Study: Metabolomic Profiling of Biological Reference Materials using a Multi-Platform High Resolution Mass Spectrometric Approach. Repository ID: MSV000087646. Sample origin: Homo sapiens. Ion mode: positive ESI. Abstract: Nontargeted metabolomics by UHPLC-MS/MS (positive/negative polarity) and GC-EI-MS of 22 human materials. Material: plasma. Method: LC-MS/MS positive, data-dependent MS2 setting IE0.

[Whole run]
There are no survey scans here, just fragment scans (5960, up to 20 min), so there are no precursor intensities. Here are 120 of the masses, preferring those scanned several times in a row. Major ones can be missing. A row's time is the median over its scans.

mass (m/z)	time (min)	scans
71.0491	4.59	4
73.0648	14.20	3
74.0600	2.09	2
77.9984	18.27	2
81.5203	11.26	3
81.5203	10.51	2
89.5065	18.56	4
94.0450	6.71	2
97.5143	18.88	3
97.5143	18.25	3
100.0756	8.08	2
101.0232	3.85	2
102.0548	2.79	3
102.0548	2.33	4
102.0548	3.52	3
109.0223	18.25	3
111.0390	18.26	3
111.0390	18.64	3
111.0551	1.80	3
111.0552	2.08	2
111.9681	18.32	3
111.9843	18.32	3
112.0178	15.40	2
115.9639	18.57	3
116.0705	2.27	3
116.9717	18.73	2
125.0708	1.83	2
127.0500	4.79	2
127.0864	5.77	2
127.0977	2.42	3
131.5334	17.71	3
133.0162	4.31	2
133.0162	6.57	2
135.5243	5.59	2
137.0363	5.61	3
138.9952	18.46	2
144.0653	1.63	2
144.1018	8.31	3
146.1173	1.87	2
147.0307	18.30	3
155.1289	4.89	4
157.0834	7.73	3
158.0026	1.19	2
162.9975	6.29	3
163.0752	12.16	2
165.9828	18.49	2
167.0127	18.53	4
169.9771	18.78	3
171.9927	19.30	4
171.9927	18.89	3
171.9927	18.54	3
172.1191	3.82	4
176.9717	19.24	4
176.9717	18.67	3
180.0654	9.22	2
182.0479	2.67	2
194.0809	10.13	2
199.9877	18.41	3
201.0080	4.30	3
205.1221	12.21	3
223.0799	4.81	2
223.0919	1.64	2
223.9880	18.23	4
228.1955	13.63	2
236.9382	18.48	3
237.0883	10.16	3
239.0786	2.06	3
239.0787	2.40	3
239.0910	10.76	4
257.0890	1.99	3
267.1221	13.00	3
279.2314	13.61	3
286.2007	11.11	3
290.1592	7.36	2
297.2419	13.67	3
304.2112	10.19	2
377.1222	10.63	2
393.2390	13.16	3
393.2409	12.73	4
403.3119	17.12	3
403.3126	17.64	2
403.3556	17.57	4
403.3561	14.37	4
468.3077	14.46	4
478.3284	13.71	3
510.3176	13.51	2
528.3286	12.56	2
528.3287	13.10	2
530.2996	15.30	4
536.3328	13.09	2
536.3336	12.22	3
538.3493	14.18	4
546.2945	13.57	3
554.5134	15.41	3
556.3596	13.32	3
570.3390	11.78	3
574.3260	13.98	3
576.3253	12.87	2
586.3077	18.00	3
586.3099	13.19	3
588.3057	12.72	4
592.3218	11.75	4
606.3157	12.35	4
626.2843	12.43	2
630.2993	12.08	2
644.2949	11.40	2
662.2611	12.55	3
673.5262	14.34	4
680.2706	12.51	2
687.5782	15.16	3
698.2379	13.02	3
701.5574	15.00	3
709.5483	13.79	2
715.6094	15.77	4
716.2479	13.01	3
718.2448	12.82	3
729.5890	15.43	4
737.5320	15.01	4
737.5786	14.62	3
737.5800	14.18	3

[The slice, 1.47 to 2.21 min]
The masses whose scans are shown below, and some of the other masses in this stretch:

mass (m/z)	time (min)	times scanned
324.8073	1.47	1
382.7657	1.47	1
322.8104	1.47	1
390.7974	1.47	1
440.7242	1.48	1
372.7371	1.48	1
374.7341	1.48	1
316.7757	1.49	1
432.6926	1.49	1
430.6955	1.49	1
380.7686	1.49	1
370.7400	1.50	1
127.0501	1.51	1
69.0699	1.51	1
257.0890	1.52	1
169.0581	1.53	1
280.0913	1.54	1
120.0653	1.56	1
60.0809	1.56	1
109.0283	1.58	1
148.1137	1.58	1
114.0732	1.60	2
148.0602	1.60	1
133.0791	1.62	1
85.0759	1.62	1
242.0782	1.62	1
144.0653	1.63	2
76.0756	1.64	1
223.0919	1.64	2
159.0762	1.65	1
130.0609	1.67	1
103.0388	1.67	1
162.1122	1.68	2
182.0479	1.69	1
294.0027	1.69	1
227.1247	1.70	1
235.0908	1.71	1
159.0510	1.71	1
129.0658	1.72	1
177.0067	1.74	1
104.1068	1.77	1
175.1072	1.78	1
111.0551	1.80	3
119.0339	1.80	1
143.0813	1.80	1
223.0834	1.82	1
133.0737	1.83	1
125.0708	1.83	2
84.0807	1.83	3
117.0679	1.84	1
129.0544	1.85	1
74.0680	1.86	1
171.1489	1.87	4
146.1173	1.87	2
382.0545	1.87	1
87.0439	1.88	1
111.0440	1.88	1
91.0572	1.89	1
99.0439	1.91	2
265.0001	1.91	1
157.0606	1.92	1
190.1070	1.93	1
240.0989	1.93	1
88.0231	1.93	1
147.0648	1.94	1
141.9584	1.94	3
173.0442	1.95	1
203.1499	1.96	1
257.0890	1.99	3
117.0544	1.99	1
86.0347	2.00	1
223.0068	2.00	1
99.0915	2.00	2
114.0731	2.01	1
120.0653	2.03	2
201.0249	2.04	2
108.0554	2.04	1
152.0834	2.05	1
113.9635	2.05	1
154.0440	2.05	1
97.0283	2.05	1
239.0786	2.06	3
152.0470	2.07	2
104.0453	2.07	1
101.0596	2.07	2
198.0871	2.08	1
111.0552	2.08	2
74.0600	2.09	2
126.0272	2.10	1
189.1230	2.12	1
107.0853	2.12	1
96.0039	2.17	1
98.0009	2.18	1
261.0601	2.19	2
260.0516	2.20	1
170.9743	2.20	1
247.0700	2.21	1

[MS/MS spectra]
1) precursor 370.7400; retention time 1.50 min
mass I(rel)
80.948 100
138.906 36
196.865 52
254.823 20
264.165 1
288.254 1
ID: Likely inorganic or metal-containing ion.

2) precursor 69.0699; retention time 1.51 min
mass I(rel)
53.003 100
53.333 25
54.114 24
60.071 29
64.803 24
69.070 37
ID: The ion is C5H9+. Another ion of the same compound would help confirm this.

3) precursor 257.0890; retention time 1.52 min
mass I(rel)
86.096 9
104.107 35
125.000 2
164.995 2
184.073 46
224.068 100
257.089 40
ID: The ion is C7H18N2O6P+. Another ion of the same compound would help confirm this.

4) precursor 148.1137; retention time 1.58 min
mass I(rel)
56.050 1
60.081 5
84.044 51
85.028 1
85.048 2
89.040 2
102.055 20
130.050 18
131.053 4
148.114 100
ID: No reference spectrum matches. No confident formula. Low-mass fragments fit 60.081 C3H10N+.

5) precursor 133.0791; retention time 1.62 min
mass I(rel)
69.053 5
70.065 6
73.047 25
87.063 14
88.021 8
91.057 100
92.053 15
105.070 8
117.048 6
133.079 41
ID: Ion C5H13N2S+, likely [M+H]+ of C5H12N2S; structure open.
Fragment ions:
  133.079: C5H13N2S+ (precursor)
  117.048: C4H9N2S+ (CH4 lost)
  92.053: C3H10NS+ (C2H3N lost)
  91.057: C4H11S+ (CH2N2 lost)
  88.021: C3H6NS+ (C2H7N lost)
  70.065: C4H8N+ (CH5NS lost)

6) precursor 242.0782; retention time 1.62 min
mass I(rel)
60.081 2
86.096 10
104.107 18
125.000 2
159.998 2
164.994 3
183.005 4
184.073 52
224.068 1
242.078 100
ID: Tentative composition C7H17NO6P+.
Possible structures for C7H17NO6P [M+H]+ (probability):
  C[N+](C)(C)CCOP(=O)(O)OCC(=O)O: 0.38
  not listed: 0.62
Fragment ions:
  242.078: C7H17NO6P+ (precursor)
  184.073: C5H15NO4P+ (C2H2O2 lost)
  183.005: C4H8O6P+ (C3H9N lost)
  164.994: C4H6O5P+
  125.000: C2H6O4P+
  104.107: C5H14NO+
  86.096: C5H12N+

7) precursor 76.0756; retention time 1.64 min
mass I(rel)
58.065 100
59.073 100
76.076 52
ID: [M+H]+ of C3H9NO, probably Trimethylamine N-oxide, C[N+](C)(C)[O-].
Possible structures for C3H9NO [M+H]+ (probability):
  Trimethylamine N-oxide, C[N+](C)(C)[O-]: 0.90
  not listed: 0.10
Fragment ions:
  76.076: C3H10NO+ (precursor)
  58.065: C3H8N+ (H2O lost)

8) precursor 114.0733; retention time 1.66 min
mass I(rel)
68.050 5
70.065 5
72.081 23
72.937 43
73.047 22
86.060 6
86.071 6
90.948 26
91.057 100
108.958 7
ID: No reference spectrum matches. No confident formula.

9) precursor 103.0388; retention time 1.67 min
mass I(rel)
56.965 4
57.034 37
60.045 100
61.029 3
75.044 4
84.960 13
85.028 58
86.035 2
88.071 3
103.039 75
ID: The ion is C4H7O3+. May be an in-source fragment.

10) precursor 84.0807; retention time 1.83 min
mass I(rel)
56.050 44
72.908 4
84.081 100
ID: The ion is C5H10N+. A better scan would help confirm this.
Possible structures (probability):
  Prolinol, OCC1CCCN1 as [M+H-H2O]+: 0.24
  piperidin-3-ol, OC1CCCNC1 as [M+H-H2O]+: 0.09
  Tetrahydropyridine, C1=CNCCC1 as [M+H]+: 0.04
  not listed: 0.63
Fragment ions:
  84.081: C5H10N+ (precursor)
  56.050: C3H6N+ (C2H4 lost)

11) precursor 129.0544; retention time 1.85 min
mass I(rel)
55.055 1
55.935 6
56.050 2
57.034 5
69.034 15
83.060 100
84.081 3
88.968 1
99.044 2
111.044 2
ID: The ion is C6H9O3+. A better scan would help confirm this. Some main peaks are unassigned, so the spectrum may be mixed.

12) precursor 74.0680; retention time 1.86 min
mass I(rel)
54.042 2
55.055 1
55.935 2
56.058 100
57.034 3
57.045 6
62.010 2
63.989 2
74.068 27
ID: The ion is C4H9O+. What was isolated is the M+1 isotope of that ion.

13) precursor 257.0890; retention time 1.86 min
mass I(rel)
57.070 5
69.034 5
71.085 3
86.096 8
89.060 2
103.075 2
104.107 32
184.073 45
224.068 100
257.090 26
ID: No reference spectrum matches. Ranked ion formulas (unconfirmed): C7H18N2O6P+ 0.24; C12H14N2NaO3+ 0.12. Low-mass fragments fit 104.107 C5H14NO+, 86.096 C5H12N+, 69.034 C4H5O+, 57.070 C4H9+.

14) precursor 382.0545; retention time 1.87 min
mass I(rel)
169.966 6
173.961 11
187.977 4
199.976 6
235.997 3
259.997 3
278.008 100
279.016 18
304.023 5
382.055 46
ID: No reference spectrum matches. Ranked ion formulas (unconfirmed): C11H16N3O10S+ 0.40.

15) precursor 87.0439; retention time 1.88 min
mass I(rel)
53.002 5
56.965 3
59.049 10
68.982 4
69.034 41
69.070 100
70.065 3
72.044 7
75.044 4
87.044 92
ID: The ion is C4H7O2+. A better scan would help confirm this.

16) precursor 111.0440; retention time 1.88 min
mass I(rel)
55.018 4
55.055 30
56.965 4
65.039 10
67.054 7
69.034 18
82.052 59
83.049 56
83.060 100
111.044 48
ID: Tentative composition C6H7O2+.

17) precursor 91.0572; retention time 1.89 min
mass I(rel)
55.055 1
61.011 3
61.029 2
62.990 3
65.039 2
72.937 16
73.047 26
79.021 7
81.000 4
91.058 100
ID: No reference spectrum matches. No confident formula. Mass differences fit H2O to 73.047.

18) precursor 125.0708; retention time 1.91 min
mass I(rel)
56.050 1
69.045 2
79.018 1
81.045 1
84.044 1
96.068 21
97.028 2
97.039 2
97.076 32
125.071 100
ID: Ion C6H9N2O+, likely [M+H]+ of C6H8N2O; structure open.
Possible structures for C6H8N2O [M+H]+ (probability):
  2-(3-methylimidazol-4-yl)acetaldehyde, Cn1cncc1CC=O: 0.07
  Cn1cnc(CC=O)c1: 0.03
  not listed: 0.90
Fragment ions:
  125.071: C6H9N2O+ (precursor)
  97.076: C5H9N2+ (CO lost)
  97.039: C4H5N2O+ (C2H4 lost)
  69.045: C3H5N2+ (C3H4O lost)

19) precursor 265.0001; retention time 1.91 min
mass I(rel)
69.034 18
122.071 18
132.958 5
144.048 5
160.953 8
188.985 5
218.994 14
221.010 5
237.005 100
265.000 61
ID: Probably not a sample metabolite as such: iron adduct ion, FeC7H13O7+.

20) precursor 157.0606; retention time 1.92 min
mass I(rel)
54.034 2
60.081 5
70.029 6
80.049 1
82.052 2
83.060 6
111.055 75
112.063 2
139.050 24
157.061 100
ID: [M+H]+ of C6H8N2O3, probably O=C(O)C(O)Cc1c[nH]cn1.
Possible structures for C6H8N2O3 [M+H]+ (probability):
  O=C(O)C(O)Cc1c[nH]cn1: 0.74
  not listed: 0.26
Fragment ions:
  157.061: C6H9N2O3+ (precursor)
  139.050: C6H7N2O2+ (H2O lost)
  111.055: C5H7N2O+ (CH2O2 lost)
  83.060: C4H7N2+ (*Cc1c[nH]cn1)
  70.029: C3H4NO+ (C3H5NO2 lost)

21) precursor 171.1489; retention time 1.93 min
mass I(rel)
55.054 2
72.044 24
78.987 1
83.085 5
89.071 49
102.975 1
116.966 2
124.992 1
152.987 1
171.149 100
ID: Ion C9H19N2O+, likely [M+H]+ of C9H18N2O; structure open.
Possible structures for C9H18N2O [M+H]+ (probability):
  3-Cyclohexyl-1,1-dimethylurea, CN(C)C(=O)NC1CCCCC1: 0.28
  not listed: 0.72
Fragment ions:
  171.149: C9H19N2O+ (precursor)
  89.071: C3H9N2O+ (C6H10 lost)
  83.085: C6H11+ (C3H8N2O lost)
  72.044: C3H6NO+ (C6H13N lost)
  55.054: C4H7+

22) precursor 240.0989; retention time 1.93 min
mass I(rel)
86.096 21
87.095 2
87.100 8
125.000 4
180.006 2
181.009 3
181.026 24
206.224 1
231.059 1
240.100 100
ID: The ion is C8H19NO5P+.
Fragment ions:
  240.100: C8H19NO5P+ (precursor)
  181.026: C5H10O5P+ (C3H9N lost)
  125.000: C2H6O4P+
  86.096: C5H12N+

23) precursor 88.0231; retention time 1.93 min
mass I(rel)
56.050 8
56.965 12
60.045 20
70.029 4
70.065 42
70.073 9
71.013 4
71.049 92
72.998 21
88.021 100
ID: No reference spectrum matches. No confident formula. Low-mass fragments fit 56.050 C3H6N+.

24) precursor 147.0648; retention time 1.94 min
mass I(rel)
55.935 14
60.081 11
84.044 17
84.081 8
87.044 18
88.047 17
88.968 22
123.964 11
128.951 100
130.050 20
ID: Tentative composition C6H11O4+.

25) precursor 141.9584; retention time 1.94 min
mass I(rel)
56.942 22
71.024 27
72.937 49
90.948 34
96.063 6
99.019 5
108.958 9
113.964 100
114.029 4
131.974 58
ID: Likely inorganic or metal-containing ion.

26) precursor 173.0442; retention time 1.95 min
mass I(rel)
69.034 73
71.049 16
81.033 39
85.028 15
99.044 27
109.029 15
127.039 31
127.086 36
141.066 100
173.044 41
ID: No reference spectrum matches. No confident formula. Mass differences fit CH2O2 to 127.039, CH2O2 + H2O to 109.029, C2H2O3 to 99.044. Low-mass fragments fit 127.039 C6H7O3+, 109.029 C6H5O2+, 99.044 C5H7O2+, 85.028 C4H5O2+, 81.033 C5H5O+, 71.049 C4H7O+, 69.034 C4H5O+.

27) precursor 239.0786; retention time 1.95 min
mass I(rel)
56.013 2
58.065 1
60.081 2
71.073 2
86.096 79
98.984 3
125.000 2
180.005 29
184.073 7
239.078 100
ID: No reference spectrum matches. Ranked ion formulas (unconfirmed): C7H16N2O5P+ 0.13. Mass differences fit C3H9N to 180.005. Low-mass fragments fit 86.096 C5H12N+.

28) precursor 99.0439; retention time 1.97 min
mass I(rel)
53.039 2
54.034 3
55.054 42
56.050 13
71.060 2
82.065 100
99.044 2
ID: Tentative composition C5H7O2+.

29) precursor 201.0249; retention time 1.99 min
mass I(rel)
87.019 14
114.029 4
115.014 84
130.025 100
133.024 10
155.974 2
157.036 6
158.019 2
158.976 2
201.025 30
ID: Ion C5H5N4O5+, likely [M+H]+ of C5H4N4O5; structure open.
Fragment ions:
  201.025: C5H5N4O5+ (precursor)
  157.036: C4H5N4O3+ (CO2 lost)
  133.024: C3H5N2O4+ (C2N2O lost)
  130.025: C3H4N3O3+ (C2HNO2 lost)
  115.014: C3H3N2O3+ (C2H2N2O2 lost)
  114.029: C3H4N3O2+ (C2HNO3 lost)
  87.019: C2H3N2O2+

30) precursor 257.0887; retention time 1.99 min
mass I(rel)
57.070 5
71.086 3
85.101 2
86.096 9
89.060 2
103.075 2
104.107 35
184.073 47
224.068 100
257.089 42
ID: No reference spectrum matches. Ranked ion formulas (unconfirmed): C7H18N2O6P+ 0.19. Low-mass fragments fit 104.107 C5H14NO+, 86.096 C5H12N+, 57.070 C4H9+.

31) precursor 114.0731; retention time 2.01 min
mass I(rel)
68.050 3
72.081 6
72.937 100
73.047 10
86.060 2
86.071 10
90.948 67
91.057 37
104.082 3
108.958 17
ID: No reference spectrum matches. No confident formula.

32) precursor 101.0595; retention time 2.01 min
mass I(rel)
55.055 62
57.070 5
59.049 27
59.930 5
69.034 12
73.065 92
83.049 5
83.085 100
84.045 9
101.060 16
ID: Ion C5H9O2+, likely [M+H]+ of C5H8O2; structure open.
Possible structures for C5H8O2 [M+H]+ (probability):
  Methyl methacrylate, C=C(C)C(=O)OC: 0.26
  Tiglic acid, CC=C(C)C(=O)O: 0.05
  not listed: 0.69
Fragment ions:
  101.060: C5H9O2+ (precursor)
  83.049: C5H7O+ (H2O lost)
  73.065: C4H9O+ (CO lost)
  69.034: C4H5O+ (CH4O lost)
  59.049: C3H7O+ (C2H2O lost)
  57.070: C4H9+ (CO2 lost)
  55.055: C4H7+ (CH2O2 lost)

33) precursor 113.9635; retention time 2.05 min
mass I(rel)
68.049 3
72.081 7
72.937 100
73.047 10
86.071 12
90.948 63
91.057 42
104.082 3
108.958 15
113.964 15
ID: Probably not a sample metabolite as such: iron adduct ion, FeC2H4NO+.

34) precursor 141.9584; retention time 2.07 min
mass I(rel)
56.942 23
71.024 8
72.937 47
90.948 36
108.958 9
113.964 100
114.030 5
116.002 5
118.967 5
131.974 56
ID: Likely inorganic or metal-containing ion.

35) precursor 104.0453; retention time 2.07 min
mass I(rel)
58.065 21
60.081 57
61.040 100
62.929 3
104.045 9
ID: The ion is C2H6N3O2+.

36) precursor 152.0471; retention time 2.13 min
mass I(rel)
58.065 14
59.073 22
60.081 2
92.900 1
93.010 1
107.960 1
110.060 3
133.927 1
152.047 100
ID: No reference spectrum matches. Ranked ion formulas (unconfirmed): C4H11NO3P+ 0.15. Low-mass fragments fit 60.081 C3H10N+, 58.065 C3H8N+.

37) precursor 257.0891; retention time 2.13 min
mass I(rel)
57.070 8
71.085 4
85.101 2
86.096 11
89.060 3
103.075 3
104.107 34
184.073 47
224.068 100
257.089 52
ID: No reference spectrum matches. Ranked ion formulas (unconfirmed): C7H18N2O6P+ 0.31; C12H14N2NaO3+ 0.14. Low-mass fragments fit 104.107 C5H14NO+, 86.096 C5H12N+, 57.070 C4H9+.

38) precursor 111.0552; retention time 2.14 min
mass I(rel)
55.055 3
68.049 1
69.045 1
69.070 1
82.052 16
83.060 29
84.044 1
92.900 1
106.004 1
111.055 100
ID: [M+H]+ of C5H6N2O, probably Imidazole-4-acetaldehyde, O=CCc1c[nH]cn1. Class: Azoles.
Possible structures for C5H6N2O [M+H]+ (probability):
  Imidazole-4-acetaldehyde, O=CCc1c[nH]cn1: 0.73
  not listed: 0.27
Fragment ions:
  111.055: C5H7N2O+ (precursor)
  83.060: C4H7N2+ (CO lost)
  55.055: C4H7+ (CN2O lost)

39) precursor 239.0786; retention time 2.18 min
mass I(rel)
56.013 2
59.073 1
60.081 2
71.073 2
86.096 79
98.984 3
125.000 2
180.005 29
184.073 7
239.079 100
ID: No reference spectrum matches. Ranked ion formulas (unconfirmed): C7H16N2O5P+ 0.11. Mass differences fit C3H9N to 180.005. Low-mass fragments fit 86.096 C5H12N+.

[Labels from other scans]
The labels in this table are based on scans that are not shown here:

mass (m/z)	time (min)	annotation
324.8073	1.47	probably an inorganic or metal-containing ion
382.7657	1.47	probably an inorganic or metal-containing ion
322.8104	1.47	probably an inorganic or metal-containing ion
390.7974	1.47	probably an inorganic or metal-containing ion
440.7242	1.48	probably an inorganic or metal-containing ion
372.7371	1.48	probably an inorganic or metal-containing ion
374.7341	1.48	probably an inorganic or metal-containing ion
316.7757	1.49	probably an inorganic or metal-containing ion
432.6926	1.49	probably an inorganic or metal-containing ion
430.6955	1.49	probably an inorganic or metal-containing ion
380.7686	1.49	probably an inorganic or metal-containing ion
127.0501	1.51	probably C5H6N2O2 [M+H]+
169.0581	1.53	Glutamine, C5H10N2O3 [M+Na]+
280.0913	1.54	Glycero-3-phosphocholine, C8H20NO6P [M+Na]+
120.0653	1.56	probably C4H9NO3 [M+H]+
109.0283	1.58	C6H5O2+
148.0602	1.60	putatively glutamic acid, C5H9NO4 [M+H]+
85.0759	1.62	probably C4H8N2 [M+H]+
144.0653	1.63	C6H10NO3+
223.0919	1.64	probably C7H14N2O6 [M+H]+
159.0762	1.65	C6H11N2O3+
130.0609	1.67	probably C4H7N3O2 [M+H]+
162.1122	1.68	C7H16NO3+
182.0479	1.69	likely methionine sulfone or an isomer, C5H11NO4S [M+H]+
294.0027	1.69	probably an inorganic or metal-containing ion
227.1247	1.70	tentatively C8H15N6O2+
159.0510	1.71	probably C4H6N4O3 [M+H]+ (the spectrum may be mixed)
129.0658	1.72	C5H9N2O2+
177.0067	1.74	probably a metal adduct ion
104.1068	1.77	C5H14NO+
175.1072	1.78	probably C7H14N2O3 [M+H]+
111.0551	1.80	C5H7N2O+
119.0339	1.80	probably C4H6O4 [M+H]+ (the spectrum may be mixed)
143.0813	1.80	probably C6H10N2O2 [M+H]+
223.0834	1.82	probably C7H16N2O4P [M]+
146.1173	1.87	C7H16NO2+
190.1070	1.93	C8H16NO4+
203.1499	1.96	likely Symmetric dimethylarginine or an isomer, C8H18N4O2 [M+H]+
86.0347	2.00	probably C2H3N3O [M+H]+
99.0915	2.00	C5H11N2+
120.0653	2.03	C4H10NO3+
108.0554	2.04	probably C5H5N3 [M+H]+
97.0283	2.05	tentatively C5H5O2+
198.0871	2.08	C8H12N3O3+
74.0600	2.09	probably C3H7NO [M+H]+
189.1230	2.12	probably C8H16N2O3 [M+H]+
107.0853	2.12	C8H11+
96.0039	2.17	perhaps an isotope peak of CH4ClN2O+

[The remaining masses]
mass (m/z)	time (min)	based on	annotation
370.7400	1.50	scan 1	probably an inorganic or metal-containing ion
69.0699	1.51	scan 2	probably C5H9+
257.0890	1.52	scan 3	probably C7H18N2O6P+
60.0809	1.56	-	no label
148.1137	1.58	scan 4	no label
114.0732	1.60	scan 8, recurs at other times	no label (perhaps background, or a peak's tail)
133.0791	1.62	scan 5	probably C5H12N2S [M+H]+
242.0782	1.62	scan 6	tentatively C7H17NO6P+
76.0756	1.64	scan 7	likely Trimethylamine N-oxide, C3H9NO [M+H]+
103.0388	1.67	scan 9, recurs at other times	probably C4H7O3+ (perhaps background, or a peak's tail)
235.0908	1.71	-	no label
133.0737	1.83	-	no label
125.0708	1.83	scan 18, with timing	probably [M+H-H2O]+ of the molecule that gives 143.0813 (C6H10N2O2)
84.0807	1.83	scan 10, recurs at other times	probably C5H10N+ (perhaps background, or a peak's tail)
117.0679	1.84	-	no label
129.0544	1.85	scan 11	probably C6H9O3+ (the spectrum may be mixed)
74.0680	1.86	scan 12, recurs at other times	perhaps an isotope peak of C4H9O+ (perhaps background, or a peak's tail)
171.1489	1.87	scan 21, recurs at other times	probably C9H18N2O [M+H]+ (perhaps background, or a peak's tail)
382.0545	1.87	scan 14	no label
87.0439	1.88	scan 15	probably C4H7O2+
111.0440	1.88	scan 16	tentatively C6H7O2+
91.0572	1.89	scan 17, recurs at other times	no label (perhaps background, or a peak's tail)
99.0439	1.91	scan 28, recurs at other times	tentatively C5H7O2+ (perhaps background, or a peak's tail)
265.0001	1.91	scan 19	probably an iron adduct ion
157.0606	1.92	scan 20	likely O=C(O)C(O)Cc1c[nH]cn1, C6H8N2O3 [M+H]+
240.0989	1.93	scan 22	C8H19NO5P+
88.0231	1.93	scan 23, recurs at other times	no label (perhaps background, or a peak's tail)
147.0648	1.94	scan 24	tentatively C6H11O4+
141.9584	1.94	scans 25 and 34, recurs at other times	probably an inorganic or metal-containing ion (perhaps background, or a peak's tail)
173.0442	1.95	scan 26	no label
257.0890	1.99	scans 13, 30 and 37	no label
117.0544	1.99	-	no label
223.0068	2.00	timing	probably [M+Na]+ of the molecule that gives 201.0249 (C5H4N4O5)
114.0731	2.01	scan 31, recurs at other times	no label (perhaps background, or a peak's tail)
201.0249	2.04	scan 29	probably C5H4N4O5 [M+H]+
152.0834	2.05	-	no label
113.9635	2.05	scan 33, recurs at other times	probably an iron adduct ion (perhaps background, or a peak's tail)
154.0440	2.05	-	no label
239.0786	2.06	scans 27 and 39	no label
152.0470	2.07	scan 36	no label
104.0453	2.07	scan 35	C2H6N3O2+
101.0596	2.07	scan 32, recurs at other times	probably C5H8O2 [M+H]+ (perhaps background, or a peak's tail)
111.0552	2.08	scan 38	likely Imidazole-4-acetaldehyde, C5H6N2O [M+H]+
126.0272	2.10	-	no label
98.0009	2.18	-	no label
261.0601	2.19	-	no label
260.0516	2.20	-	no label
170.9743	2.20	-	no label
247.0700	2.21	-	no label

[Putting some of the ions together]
- At 1.80 min, 2 masses probably come from one molecule, C6H10N2O2: 143.0813 [M+H]+ and 125.0708 [M+H-H2O]+.
- At 2.04 min, 2 masses probably come from one molecule, C5H4N4O5: 201.0249 [M+H]+ and 223.0068 [M+Na]+.